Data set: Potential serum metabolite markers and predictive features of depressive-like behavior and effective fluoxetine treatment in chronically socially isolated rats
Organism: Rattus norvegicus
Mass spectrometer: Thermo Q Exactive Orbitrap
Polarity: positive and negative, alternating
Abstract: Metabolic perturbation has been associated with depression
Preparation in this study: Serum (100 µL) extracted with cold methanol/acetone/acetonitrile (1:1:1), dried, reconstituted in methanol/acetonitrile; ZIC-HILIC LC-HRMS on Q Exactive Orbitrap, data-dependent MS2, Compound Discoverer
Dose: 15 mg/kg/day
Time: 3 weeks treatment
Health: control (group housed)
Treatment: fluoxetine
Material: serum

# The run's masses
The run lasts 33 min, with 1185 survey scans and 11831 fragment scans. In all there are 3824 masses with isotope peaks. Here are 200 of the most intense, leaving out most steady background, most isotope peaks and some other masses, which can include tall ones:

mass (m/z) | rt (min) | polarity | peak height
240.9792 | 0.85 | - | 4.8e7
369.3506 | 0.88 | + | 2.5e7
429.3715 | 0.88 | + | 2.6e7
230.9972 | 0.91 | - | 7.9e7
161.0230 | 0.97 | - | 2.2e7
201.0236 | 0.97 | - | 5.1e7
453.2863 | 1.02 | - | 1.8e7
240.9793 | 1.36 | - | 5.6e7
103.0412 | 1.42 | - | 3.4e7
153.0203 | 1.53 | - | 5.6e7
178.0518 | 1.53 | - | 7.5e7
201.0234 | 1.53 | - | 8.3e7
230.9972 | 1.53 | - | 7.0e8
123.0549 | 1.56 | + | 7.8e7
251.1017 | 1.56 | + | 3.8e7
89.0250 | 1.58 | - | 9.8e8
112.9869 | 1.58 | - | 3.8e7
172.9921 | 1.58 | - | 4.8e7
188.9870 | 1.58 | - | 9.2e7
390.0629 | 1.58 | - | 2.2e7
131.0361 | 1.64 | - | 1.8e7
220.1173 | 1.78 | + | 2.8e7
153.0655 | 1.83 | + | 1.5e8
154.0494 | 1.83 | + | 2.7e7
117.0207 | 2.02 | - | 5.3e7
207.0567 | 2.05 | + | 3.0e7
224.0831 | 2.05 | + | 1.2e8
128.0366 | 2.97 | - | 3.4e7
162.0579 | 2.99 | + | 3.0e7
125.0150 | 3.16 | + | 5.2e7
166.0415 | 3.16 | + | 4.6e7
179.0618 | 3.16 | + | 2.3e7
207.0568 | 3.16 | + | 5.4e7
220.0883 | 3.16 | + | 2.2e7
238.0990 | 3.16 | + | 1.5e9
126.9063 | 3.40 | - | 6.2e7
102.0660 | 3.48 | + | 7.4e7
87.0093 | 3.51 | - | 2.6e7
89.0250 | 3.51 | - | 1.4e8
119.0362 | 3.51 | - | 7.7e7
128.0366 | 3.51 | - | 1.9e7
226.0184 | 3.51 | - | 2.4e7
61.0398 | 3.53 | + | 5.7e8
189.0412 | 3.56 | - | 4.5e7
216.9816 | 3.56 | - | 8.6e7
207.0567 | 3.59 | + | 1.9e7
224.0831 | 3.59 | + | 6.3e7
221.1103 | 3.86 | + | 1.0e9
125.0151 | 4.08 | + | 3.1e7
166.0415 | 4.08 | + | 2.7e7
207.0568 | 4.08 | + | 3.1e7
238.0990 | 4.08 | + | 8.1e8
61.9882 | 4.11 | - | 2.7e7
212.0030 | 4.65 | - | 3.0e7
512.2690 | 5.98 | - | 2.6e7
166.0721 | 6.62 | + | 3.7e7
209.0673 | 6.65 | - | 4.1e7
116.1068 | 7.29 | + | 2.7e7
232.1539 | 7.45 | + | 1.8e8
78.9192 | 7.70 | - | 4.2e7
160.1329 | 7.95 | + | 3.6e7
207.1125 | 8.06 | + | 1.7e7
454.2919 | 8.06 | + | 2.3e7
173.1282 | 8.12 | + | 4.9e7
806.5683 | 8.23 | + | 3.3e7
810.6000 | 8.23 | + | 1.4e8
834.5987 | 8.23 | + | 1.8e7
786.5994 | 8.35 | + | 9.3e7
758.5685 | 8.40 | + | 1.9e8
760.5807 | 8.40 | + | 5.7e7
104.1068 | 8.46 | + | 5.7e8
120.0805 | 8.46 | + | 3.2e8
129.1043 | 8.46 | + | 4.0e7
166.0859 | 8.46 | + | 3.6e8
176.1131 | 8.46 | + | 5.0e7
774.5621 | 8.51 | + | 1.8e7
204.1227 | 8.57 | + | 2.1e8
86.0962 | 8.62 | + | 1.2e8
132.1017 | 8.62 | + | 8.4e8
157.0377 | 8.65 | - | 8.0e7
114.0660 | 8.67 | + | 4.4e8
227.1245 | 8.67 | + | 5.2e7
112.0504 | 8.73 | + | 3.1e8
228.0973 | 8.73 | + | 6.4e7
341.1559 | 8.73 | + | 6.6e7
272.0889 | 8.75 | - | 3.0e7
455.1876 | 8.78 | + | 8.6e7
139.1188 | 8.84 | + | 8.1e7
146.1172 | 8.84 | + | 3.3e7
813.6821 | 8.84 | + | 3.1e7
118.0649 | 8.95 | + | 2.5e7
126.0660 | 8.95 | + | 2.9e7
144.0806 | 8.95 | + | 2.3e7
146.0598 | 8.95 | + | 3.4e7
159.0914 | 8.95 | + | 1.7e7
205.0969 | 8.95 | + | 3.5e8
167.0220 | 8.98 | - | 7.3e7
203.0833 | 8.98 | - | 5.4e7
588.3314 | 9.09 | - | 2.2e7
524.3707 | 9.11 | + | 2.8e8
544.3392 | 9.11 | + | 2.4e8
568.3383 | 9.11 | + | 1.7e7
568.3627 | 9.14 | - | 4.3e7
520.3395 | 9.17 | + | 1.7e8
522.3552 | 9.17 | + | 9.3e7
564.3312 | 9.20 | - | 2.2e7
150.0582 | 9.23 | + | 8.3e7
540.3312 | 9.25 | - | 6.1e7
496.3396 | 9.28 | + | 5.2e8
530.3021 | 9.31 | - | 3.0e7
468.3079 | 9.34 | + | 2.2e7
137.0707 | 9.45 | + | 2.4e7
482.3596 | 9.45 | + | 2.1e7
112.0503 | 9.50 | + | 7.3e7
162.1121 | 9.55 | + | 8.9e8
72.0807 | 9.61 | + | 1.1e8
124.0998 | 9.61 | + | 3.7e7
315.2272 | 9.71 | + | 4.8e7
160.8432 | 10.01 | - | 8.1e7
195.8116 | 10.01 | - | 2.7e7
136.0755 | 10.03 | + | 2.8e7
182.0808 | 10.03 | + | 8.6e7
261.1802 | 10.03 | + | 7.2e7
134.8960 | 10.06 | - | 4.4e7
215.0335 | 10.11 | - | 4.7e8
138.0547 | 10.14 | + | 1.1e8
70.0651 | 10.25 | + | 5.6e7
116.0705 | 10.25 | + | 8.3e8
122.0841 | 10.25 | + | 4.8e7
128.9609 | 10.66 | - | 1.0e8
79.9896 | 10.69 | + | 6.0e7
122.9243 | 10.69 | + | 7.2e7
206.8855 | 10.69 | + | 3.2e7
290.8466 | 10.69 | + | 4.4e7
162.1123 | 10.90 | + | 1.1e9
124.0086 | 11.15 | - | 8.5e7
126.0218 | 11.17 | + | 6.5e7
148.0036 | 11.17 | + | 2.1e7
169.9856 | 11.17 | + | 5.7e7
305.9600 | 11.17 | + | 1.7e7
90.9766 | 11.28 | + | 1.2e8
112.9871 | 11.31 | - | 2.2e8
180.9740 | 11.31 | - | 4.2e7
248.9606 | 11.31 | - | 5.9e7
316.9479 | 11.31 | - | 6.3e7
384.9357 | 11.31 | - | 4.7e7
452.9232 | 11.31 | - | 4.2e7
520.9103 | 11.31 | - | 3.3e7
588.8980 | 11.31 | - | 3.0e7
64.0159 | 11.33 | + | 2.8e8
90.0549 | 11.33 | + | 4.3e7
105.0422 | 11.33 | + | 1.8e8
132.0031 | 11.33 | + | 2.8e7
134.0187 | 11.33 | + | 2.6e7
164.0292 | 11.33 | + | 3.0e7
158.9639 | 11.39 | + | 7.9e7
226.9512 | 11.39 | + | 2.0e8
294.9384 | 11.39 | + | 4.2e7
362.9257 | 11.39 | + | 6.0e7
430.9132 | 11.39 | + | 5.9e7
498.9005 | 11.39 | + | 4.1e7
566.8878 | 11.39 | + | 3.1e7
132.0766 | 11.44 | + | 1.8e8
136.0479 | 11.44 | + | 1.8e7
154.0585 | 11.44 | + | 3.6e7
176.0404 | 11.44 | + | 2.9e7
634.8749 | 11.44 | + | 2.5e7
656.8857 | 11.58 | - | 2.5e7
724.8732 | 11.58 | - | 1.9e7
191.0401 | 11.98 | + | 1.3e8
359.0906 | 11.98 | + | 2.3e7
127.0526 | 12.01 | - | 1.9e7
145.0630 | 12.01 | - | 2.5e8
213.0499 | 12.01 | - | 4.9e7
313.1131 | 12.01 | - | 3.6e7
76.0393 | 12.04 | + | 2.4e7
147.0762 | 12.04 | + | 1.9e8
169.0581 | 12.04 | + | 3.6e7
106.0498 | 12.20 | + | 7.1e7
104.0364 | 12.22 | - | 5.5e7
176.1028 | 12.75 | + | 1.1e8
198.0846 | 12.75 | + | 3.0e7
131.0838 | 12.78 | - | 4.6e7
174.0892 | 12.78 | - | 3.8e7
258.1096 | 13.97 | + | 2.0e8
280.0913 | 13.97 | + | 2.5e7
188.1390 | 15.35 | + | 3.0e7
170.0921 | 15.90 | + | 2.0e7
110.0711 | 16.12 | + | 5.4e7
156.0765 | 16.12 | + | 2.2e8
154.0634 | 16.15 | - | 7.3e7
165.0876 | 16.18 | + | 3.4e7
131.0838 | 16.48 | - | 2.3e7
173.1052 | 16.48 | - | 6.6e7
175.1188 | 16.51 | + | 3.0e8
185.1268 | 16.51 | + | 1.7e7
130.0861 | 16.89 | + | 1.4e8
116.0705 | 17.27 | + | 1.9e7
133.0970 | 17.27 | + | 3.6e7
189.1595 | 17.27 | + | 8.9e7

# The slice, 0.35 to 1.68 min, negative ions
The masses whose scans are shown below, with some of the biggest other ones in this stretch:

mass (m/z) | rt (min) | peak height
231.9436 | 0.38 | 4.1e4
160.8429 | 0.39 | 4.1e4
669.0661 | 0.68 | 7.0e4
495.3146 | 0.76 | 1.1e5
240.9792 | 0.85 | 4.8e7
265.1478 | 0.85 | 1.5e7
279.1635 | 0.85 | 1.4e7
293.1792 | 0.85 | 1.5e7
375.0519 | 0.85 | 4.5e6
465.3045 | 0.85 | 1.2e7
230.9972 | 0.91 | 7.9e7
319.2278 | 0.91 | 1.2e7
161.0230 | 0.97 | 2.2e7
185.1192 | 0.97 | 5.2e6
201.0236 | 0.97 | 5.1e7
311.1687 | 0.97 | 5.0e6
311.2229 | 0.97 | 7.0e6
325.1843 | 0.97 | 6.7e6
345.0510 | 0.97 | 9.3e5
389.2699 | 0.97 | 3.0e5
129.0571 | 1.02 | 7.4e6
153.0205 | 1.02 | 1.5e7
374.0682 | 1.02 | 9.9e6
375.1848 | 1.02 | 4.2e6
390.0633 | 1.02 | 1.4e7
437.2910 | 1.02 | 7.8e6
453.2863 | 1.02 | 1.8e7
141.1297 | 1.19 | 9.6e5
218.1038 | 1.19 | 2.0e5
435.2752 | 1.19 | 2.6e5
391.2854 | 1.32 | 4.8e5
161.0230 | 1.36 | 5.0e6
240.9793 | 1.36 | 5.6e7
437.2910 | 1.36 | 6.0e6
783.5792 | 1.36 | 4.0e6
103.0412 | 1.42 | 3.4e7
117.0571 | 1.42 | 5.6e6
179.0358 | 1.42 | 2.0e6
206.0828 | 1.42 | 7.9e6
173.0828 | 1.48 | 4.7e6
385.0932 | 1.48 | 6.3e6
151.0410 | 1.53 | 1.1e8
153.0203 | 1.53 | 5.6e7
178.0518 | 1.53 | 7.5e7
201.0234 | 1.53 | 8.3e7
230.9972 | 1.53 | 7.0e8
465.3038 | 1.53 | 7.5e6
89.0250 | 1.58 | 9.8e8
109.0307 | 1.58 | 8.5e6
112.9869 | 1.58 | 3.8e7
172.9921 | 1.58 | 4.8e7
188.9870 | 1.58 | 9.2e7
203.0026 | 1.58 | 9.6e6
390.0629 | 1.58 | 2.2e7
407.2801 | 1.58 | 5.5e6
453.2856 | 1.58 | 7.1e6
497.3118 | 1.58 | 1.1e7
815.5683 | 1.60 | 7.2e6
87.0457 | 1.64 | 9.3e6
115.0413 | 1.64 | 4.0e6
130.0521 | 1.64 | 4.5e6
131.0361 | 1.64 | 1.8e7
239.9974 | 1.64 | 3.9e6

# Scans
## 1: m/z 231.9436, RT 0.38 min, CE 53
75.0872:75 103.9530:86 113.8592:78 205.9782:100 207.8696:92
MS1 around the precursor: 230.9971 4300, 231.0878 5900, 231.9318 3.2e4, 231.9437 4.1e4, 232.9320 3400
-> Reads as inorganic or metal-containing ion.

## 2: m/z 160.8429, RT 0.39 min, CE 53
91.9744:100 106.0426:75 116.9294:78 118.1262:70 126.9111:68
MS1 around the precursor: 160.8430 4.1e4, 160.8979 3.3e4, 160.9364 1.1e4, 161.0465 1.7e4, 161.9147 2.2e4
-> Reads as inorganic or metal-containing ion. The spectrum may be mixed.

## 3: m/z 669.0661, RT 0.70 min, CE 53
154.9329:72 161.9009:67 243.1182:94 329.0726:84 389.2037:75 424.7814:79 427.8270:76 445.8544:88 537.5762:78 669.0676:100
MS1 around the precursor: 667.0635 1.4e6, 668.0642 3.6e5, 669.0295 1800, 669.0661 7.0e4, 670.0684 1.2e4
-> Reads as inorganic or metal-containing ion.

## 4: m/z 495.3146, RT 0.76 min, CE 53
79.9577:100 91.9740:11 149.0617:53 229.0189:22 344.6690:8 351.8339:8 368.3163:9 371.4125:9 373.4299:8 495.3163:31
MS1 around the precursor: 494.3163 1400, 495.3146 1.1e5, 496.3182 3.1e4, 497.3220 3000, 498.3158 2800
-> Ion C28H47O5S-, likely [M-H]- of C28H48O5S; structure open. Class: Prenol lipids.

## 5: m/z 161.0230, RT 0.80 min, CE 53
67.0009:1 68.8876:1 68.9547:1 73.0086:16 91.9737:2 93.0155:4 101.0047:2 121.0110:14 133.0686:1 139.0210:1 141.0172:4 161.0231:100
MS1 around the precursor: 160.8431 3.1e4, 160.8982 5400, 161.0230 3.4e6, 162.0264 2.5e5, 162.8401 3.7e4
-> Ion C7H4F3O-, likely [M-H]- of C7H5F3O; structure open. Class: Benzene and substituted derivatives.
Structure candidates for C7H5F3O [M-H]-, most likely first: 4-Trifluoromethylphenol, Oc1ccc(C(F)(F)F)cc1, p=0.32 | 3-(Trifluoromethyl)phenol, Oc1cccc(C(F)(F)F)c1, p=0.14 | 2-(trifluoromethyl)phenol, Oc1ccccc1C(F)(F)F, p=0.11 | not listed, p=0.43

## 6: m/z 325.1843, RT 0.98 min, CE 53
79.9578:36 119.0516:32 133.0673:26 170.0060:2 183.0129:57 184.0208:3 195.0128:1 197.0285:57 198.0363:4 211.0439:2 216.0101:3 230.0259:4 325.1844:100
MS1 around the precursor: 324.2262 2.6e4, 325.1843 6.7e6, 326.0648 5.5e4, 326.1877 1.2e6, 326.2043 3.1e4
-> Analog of C11-LAS (CCCCCCC(CCCC)c1ccc(S(=O)(=O)O)cc1); mass difference +14.0157, +CH2. 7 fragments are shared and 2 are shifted. That gives C18H30O3S ([M-H]-). Reads as one more CH2 (methylated form or homolog). The formula is firmer than the structure.

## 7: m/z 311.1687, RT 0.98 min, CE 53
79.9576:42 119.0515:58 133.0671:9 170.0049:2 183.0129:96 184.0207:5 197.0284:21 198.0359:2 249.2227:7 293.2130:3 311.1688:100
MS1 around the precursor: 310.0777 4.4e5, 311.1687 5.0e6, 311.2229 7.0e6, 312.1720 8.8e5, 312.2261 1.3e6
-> Ion C17H27O3S-, likely [M-H]- of C17H28O3S; structure open. Class: Benzene and substituted derivatives.
Structure candidates for C17H28O3S [M-H]-, most likely first: 4-undecan-3-ylbenzenesulfonic acid, CCCCCCCCC(CC)c1ccc(S(=O)(=O)O)cc1, p=0.13 | 4-undecan-6-ylbenzenesulfonic acid, CCCCCC(CCCCC)c1ccc(S(=O)(=O)O)cc1, p=0.11 | C11-LAS, CCCCCCC(CCCC)c1ccc(S(=O)(=O)O)cc1, p=0.07 | 4-undecan-2-ylbenzenesulfonic acid, CCCCCCCCCC(C)c1ccc(S(=O)(=O)O)cc1, p=0.07 | not listed, p=0.62

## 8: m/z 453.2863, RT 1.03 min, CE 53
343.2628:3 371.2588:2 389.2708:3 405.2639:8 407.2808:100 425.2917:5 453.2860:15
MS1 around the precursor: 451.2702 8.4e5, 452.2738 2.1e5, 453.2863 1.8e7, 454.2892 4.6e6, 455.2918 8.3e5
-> C24H40O5, seen as [M+HCOO]-. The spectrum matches cholic acid, CC(CCC(=O)O)C1CCC2C3C(O)CC4CC(O)CCC4(C)C3CC(O)C12C (MSI level 2).

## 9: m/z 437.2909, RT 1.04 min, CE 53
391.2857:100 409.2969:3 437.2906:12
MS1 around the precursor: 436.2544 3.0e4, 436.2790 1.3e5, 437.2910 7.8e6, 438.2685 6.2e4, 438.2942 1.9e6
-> Ion formula C25H41O6-; adduct and structure open. Class: Steroids and steroid derivatives.

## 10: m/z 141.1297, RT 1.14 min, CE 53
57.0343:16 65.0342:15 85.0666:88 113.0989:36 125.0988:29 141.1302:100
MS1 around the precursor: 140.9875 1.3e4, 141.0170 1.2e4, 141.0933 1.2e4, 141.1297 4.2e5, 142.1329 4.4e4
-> Neutral losses: C2H4 to 113.0989, C4H8 to 85.0666.

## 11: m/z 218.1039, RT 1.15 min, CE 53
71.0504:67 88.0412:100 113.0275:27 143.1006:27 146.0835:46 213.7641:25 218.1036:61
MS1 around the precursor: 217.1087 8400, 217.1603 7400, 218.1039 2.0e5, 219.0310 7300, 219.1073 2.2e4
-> [M-H]- of C9H17NO5, probably pantothenic acid, CC(C)(CO)C(O)C(=O)NCCC(=O)O.
Structure candidates for C9H17NO5 [M-H]-, most likely first: pantothenic acid, CC(C)(CO)C(O)C(=O)NCCC(=O)O, p=0.73 | CC(C)(CO)C(O)C(=O)OCCC(N)=O, p=0.06 | not listed, p=0.21

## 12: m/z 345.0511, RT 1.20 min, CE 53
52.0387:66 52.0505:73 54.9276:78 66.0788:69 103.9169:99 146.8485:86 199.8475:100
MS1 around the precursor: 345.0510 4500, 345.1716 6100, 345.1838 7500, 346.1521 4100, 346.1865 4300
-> Reads as inorganic or metal-containing ion. The spectrum may be mixed.

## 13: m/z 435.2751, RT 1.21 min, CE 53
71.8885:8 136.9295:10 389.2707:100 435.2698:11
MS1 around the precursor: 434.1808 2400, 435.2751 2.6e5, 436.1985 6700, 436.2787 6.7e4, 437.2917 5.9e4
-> Ion formula C25H39O6-; adduct and structure open.

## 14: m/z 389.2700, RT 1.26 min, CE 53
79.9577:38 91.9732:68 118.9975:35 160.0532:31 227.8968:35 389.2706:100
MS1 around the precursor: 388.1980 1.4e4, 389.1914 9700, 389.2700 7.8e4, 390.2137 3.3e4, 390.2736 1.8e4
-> Ion formula probably C24H37O4-. This ion alone may not settle the call. Much of the strong signal is not assigned to this ion.

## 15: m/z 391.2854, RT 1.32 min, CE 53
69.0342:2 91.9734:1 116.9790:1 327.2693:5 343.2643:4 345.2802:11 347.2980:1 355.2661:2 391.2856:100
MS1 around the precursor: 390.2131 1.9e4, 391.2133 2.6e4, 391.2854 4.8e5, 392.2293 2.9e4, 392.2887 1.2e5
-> Neutral formula C24H40O4 ([M-H]-); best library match Deoxycholic acid, SMILES CC(CCC(=O)O)C1CCC2C3CCC4CC(O)CCC4(C)C3CC(O)C12C. The spectrum does not separate it from ChenoDeoxyCholic acid (CC(CCC(=O)O)C1CCC2C3C(O)CC4CC(O)CCC4(C)C3CCC12C). Belongs to Lipids and lipid-like molecules / Steroids and steroid derivatives.

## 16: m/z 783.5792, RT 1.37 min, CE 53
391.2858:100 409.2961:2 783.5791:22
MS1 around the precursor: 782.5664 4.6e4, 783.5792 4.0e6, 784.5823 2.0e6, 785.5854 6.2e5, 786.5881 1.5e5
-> Ion formula probably C48H79O8-. This ion alone may not settle the call.

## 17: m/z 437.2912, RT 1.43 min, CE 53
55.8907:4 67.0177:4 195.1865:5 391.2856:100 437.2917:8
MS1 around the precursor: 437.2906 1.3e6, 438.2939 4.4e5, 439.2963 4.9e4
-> Ion formula C25H41O6-; adduct and structure open.

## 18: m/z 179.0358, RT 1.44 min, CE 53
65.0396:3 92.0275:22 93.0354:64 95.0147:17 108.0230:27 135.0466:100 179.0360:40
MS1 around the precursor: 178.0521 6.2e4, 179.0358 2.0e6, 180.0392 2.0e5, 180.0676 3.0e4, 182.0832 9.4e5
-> Ion C9H7O4-, likely [M-H]- of C9H8O4; structure open. Class: Organooxygen compounds.
Structure candidates for C9H8O4 [M-H]-, most likely first: 4-acetoxybenzoic acid, CC(=O)Oc1ccc(C(=O)O)cc1, p=0.04 | Umbellic acid, O=C(O)C=Cc1ccc(O)cc1O, p=0.04 | 3-(4-hydroxyphenyl)-3-oxopropanoic acid, O=C(O)CC(=O)c1ccc(O)cc1, p=0.04 | not listed, p=0.88

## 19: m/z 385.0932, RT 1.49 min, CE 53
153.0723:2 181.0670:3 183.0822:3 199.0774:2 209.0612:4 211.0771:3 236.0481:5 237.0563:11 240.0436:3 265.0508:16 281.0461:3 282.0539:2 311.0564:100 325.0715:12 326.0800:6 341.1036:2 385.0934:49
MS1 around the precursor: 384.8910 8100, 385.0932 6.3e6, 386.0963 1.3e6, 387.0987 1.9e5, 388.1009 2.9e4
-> Ion formula C20H17O8-; adduct and structure open.

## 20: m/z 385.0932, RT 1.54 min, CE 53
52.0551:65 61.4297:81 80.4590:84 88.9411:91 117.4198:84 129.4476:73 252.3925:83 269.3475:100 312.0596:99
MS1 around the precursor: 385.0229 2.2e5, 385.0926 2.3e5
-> Ion formula C20H17O8-; adduct and structure open. A better scan would help confirm this. Much of the strong signal is not assigned to this ion.

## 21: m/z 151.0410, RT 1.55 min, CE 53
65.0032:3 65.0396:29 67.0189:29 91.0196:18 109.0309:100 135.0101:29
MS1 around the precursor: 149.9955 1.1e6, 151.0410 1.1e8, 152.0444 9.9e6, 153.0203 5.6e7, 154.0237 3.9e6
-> Ion formula C8H7O3-; adduct and structure open.

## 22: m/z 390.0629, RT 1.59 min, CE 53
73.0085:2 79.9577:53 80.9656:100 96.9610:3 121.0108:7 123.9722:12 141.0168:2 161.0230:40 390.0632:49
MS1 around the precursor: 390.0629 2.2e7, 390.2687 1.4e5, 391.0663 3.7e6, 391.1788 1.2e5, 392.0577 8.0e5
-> Reads as inorganic or metal-containing ion.

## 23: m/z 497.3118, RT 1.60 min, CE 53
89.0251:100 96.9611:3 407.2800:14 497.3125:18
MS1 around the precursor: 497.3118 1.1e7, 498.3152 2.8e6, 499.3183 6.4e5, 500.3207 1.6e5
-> Ion formula probably C27H45O8-. This ion alone may not settle the call.

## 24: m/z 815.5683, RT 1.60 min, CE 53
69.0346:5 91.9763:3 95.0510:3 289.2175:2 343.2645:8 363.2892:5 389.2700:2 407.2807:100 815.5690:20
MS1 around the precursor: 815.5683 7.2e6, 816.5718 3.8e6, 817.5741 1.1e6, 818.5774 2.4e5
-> Ion formula probably C48H79O10-. This ion alone may not settle the call.

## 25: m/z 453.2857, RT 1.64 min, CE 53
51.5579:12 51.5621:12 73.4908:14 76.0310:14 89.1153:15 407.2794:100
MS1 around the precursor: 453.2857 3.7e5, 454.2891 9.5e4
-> Ion formula C25H41O7-; adduct and structure open.

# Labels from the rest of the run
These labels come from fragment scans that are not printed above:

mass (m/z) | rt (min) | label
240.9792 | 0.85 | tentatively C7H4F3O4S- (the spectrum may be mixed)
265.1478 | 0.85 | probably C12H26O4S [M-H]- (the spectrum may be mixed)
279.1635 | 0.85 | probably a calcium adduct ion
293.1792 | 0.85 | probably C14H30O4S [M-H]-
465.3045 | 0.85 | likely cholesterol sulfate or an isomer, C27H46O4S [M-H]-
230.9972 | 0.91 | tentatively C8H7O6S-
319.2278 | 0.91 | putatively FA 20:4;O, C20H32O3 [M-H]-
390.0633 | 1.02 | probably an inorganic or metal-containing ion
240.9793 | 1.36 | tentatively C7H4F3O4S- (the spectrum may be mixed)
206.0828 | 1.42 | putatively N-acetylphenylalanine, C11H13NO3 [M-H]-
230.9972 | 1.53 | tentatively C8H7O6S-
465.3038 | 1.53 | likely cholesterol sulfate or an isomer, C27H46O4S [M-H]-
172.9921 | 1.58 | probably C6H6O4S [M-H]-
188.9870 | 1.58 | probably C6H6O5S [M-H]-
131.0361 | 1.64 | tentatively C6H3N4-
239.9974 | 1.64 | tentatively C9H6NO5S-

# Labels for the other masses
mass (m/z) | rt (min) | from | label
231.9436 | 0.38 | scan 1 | probably an inorganic or metal-containing ion
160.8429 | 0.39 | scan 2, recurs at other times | probably an inorganic or metal-containing ion (perhaps background, or a peak's tail)
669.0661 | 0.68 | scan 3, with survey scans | probably an isotope peak of 666.0615
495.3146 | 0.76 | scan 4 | probably C28H48O5S [M-H]-
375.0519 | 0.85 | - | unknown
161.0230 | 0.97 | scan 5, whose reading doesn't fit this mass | unknown
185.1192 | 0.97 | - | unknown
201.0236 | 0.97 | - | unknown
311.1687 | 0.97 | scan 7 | probably C17H28O3S [M-H]-
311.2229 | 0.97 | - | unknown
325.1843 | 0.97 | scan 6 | probably C18H30O3S [M-H]-
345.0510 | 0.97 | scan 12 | probably an inorganic or metal-containing ion
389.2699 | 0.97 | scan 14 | tentatively C24H37O4- (the spectrum may be mixed)
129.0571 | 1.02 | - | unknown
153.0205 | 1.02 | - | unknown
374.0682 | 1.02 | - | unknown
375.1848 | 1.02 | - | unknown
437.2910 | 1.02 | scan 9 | C25H41O6-
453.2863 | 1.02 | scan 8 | putatively cholic acid, C24H40O5 [M+HCOO]-
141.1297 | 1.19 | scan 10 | unknown
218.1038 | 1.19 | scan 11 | likely pantothenic acid, C9H17NO5 [M-H]-
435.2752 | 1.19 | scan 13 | C25H39O6-
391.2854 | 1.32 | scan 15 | putatively Deoxycholic acid or an isomer, C24H40O4 [M-H]-
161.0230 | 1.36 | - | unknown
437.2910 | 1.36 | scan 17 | C25H41O6-
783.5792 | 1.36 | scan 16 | tentatively C48H79O8-
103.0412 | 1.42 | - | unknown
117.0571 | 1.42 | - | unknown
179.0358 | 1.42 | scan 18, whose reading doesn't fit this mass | unknown
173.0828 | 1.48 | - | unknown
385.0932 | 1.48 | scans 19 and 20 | C20H17O8-
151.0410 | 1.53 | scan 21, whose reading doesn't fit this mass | unknown
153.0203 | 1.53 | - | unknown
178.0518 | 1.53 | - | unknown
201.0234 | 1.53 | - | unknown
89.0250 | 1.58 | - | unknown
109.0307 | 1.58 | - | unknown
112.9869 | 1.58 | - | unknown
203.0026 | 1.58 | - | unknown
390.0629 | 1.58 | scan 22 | probably an inorganic or metal-containing ion
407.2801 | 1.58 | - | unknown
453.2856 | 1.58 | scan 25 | probably C25H41O7-
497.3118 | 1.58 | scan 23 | tentatively C27H45O8-
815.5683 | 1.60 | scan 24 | tentatively C48H79O10-
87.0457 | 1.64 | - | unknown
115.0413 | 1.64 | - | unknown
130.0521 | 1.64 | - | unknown